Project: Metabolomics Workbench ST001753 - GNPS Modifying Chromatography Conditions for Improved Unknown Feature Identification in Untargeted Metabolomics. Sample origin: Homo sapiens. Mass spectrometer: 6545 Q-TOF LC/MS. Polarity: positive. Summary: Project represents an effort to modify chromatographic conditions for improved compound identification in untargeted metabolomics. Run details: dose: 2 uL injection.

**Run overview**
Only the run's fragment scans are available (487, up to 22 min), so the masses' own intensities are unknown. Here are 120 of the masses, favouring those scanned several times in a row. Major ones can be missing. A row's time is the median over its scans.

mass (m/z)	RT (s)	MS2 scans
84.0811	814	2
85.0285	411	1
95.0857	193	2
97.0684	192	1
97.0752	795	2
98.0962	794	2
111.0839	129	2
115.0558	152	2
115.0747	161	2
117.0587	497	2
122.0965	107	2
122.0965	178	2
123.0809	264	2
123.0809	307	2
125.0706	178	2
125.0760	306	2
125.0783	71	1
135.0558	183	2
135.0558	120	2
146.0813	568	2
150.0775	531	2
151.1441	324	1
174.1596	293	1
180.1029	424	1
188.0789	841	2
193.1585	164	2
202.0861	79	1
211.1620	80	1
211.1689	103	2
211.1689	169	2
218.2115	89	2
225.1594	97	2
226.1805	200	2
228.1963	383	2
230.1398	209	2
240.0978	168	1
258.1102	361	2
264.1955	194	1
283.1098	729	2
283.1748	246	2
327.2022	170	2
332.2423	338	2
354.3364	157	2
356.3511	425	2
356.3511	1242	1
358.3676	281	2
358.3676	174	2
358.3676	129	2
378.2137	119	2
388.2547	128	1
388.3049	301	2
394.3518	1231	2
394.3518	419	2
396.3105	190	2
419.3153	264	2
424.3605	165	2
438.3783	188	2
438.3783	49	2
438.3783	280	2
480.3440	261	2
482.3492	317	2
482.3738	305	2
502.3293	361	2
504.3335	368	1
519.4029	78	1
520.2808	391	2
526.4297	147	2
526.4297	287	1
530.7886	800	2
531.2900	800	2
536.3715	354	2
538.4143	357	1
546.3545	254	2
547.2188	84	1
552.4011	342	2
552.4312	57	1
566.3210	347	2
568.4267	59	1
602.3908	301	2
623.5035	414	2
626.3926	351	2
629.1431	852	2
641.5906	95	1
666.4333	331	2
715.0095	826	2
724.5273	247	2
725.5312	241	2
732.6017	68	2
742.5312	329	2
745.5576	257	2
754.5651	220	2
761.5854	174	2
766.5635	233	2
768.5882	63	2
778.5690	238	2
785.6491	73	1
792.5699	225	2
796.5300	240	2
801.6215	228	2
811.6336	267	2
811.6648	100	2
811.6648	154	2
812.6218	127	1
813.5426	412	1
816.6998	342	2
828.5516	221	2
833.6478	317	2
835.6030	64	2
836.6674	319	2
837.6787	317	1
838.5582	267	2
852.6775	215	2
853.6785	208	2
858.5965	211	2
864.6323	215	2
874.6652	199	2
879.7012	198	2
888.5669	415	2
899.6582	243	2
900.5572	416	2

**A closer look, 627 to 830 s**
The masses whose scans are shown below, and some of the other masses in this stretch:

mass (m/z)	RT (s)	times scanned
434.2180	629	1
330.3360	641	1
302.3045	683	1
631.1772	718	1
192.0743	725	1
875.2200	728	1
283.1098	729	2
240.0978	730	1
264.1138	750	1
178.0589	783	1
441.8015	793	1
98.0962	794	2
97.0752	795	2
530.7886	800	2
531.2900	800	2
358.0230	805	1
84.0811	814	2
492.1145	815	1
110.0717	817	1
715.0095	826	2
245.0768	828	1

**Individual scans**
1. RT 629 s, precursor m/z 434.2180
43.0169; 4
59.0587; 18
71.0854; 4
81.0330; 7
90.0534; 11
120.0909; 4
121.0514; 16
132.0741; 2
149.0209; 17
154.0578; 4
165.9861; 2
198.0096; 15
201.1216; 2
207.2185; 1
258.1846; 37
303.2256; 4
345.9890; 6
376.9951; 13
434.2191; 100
[M+H]+ of C23H31NO7; a weak lead is dextrorphan O-glucuronide, CN1CCC23CCCCC2C1Cc1ccc(OC2OC(C(=O)O)C(O)C(O)C2O)cc13 or something close to it.

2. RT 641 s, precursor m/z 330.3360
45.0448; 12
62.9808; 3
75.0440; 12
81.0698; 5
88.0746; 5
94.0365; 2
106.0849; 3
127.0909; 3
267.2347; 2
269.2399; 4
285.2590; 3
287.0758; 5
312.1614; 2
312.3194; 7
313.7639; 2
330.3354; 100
Fragments with one fitting formula: 106.0849 C4H12NO2+, 88.0746 C4H10NO+, 81.0698 C6H9+, 75.0440 C3H7O2+.

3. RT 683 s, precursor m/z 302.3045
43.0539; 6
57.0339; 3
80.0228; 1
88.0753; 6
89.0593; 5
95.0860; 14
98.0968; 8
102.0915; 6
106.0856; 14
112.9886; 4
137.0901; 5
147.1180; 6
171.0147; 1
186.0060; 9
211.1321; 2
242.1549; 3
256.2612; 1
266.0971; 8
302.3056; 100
Ion formula probably C18H40NO2+.
Peak assignments: 43.0539 = C3H7+; 57.0339 = C3H5O+; 88.0753 = C4H10NO+; 95.0860 = C7H11+; 98.0968 = C6H12N+; 102.0915 = C5H12NO+; 106.0856 = C4H12NO2+; 256.2612 = C16H34NO+ (C2H6O lost); 302.3056 = C18H40NO2+ precursor

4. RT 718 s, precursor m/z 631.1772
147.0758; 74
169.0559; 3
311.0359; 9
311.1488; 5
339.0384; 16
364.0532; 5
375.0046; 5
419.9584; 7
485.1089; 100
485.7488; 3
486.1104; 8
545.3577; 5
Tentative formulas, best first: C29H31N2O14+, score 0.09. Fragments with one fitting formula: 147.0758 C5H11N2O3+.

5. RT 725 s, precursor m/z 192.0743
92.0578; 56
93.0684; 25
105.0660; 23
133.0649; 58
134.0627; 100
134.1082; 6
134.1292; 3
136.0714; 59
Ion formula C7H11N3NaO2+; adduct and structure open. This ion alone may not settle the call.

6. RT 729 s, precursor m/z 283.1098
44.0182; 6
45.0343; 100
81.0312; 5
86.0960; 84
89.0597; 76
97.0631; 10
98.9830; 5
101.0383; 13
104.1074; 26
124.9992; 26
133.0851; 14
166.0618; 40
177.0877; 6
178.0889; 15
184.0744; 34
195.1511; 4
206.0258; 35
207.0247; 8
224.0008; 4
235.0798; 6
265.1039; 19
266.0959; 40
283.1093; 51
Fragments with one fitting formula: 104.1074 C5H14NO+, 101.0383 C8H5+, 89.0597 C4H9O2+, 86.0960 C5H12N+, 45.0343 C2H5O+. Often a marker: 104.1074 (choline), 89.0597 (polyethylene glycol unit); isomers are possible.

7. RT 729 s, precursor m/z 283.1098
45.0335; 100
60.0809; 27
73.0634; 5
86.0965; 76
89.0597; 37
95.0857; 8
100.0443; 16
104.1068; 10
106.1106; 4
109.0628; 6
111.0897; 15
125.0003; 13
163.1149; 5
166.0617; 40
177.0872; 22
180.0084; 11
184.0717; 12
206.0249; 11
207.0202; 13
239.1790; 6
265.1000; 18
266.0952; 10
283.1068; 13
Precursor loses H2O to 265.1000. Fragments with one fitting formula: 104.1068 C5H14NO+, 95.0857 C7H11+, 89.0597 C4H9O2+, 86.0965 C5H12N+, 60.0809 C3H10N+, 45.0335 C2H5O+. Often a marker: 89.0597 (polyethylene glycol unit); isomers are possible.

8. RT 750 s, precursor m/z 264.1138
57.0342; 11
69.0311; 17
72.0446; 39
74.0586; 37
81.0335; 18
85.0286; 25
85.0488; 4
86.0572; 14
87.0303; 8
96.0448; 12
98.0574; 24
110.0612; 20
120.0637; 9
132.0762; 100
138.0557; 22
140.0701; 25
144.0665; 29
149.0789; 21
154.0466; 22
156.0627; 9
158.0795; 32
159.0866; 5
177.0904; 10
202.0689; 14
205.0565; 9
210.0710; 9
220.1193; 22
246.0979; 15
Fragments with one fitting formula: 96.0448 C5H6NO+, 72.0446 C3H6NO+, 57.0342 C3H5O+.

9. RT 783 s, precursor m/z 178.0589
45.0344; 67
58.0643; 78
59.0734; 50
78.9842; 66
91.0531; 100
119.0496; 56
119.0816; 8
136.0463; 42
Ion formula C6H9N3NaO2+; adduct and structure open. This ion alone may not settle the call.

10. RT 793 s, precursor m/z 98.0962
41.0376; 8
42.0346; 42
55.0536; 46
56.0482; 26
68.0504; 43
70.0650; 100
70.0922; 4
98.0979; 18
Ion formula C6H12N+; adduct and structure open.
Peak assignments: 41.0376 = C3H5+ (C3H7N lost); 42.0346 = C2H4N+ (C4H8 lost); 55.0536 = C4H7+ (C2H5N lost); 56.0482 = C3H6N+ (C3H6 lost); 68.0504 = C4H6N+ (C2H6 lost); 70.0650 = C4H8N+ (C2H4 lost)
Possible structures (probability): 1-methylpiperidin-3-ol, CN1CCCC(O)C1 as [M+H-H2O]+, p=0.10; 1-methyl-1-azoniabicyclo[3.1.0]hexane, C[N+]12CCCC1C2 as [M]+, p=0.05; 1-ethyl-3,4-dihydro-2H-pyrrol-1-ium, CC[N+]1=CCCC1 as [M]+, p=0.03; other, p=0.82

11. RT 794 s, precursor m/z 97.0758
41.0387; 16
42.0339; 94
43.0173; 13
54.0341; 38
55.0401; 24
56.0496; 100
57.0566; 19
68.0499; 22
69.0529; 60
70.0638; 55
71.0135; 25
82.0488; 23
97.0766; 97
Ion formula C5H9N2+; adduct and structure open.
Peak assignments: 41.0387 = C3H5+ (C2H4N2 lost); 42.0339 = C2H4N+ (C3H5N lost); 54.0341 = C3H4N+ (C2H5N lost); 56.0496 = C3H6N+ (C2H3N lost); 68.0499 = C4H6N+ (CH3N lost); 70.0638 = C4H8N+ (HCN lost); 97.0766 = C5H9N2+ precursor

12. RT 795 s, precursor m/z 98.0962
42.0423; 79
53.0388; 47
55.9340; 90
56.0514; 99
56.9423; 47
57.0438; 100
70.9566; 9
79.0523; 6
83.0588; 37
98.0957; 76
Ion formula C6H12N+; adduct and structure open. Some main peaks are unassigned, so the spectrum may be mixed.

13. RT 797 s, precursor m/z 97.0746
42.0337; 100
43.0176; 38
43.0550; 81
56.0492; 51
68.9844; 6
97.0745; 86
Fragments with one fitting formula: 56.0492 C3H6N+, 43.0550 C3H7+, 42.0337 C2H4N+.

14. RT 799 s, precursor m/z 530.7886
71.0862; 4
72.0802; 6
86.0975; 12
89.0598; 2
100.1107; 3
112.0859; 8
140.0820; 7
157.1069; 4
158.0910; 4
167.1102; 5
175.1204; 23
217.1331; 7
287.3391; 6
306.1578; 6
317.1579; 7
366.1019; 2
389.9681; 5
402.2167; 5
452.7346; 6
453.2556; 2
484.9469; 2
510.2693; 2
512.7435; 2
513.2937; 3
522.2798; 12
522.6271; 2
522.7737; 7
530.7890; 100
Fragments with one fitting formula: 89.0598 C4H9O2+, 86.0975 C5H12N+, 72.0802 C4H10N+, 71.0862 C5H11+. Often a marker: 86.0975 (leucine or isoleucine immonium); isomers are possible.

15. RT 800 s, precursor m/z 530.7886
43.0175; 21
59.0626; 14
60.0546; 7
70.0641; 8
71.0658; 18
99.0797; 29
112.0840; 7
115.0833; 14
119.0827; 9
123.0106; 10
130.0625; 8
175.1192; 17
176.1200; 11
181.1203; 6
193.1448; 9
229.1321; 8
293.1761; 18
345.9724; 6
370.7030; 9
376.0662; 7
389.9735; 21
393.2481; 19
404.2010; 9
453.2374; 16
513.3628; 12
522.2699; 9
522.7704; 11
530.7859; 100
Fragments with one fitting formula: 70.0641 C4H8N+, 43.0175 C2H3O+. Often a marker: 70.0641 (proline immonium); isomers are possible.

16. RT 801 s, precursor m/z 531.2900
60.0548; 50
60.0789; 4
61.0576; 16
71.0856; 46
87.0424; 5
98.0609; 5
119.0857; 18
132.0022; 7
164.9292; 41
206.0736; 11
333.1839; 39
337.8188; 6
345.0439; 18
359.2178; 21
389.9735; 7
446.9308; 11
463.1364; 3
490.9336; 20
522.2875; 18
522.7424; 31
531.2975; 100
Fragments with one fitting formula: 119.0857 C9H11+, 98.0609 C5H8NO+, 71.0856 C5H11+.

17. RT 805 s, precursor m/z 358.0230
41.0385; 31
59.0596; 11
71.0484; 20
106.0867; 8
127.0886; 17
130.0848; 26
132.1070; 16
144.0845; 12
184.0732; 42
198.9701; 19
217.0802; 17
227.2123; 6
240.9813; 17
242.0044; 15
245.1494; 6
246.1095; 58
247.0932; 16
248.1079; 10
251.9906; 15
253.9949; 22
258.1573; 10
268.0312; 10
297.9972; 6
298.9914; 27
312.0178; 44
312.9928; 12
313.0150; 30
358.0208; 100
Precursor loses CH2O2 to 312.0178. Fragments with one fitting formula: 106.0867 C4H12NO2+, 59.0596 C2H7N2+, 41.0385 C3H5+.

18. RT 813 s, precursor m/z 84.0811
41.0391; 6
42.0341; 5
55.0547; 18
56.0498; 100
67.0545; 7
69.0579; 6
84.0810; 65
Ion formula C5H10N+; adduct and structure open.
Peak assignments: 41.0391 = C3H5+ (C2H5N lost); 42.0341 = C2H4N+ (C3H6 lost); 55.0547 = C4H7+ (CH3N lost); 56.0498 = C3H6N+ (C2H4 lost); 67.0545 = C5H7+ (NH3 lost); 84.0810 = C5H10N+ precursor

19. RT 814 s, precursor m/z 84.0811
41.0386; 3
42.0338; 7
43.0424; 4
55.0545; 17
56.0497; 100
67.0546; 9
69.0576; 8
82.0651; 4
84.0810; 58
Ion formula C5H10N+; adduct and structure open.
Peak assignments: 42.0338 = C2H4N+ (C3H6 lost); 55.0545 = C4H7+ (CH3N lost); 56.0497 = C3H6N+ (C2H4 lost); 67.0546 = C5H7+ (NH3 lost); 84.0810 = C5H10N+ precursor

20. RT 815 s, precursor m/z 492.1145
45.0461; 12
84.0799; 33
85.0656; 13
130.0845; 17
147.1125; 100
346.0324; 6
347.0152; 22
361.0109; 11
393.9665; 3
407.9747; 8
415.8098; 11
Fragments with one fitting formula: 85.0656 C5H9O+, 84.0799 C5H10N+. Often a marker: 84.0799 (lysine or pipecolate immonium); isomers are possible.

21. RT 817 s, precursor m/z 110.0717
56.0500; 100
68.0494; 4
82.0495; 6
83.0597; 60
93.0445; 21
Likely formula C5H7N3 ([M+H]+, ion C5H8N3+).
Peak assignments: 56.0500 = C3H6N+ (C2H2N2 lost); 83.0597 = C4H7N2+ (HCN lost); 93.0445 = C5H5N2+ (NH3 lost)

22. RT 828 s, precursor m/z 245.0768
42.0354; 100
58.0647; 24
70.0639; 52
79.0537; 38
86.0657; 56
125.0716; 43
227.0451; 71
Fragments with one fitting formula: 125.0716 C6H9N2O+, 79.0537 C6H7+, 70.0639 C4H8N+, 58.0647 C3H8N+. Often a marker: 70.0639 (proline immonium); isomers are possible.

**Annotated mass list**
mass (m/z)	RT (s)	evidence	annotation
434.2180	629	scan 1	tentatively dextrorphan O-glucuronide or an isomer, C23H31NO7 [M+H]+
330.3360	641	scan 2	unassigned
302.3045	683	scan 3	tentatively C18H40NO2+
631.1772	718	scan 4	unassigned
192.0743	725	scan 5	probably C7H11N3NaO2+
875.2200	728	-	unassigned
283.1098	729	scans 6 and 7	unassigned
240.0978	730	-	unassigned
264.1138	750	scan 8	unassigned
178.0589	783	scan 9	probably C6H9N3NaO2+
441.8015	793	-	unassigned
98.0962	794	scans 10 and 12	C6H12N+
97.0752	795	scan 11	C5H9N2+
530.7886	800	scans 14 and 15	unassigned
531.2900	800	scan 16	unassigned
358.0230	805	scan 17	unassigned
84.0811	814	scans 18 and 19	C5H10N+
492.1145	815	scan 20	unassigned
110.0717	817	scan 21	probably C5H7N3 [M+H]+
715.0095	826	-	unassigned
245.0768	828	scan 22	unassigned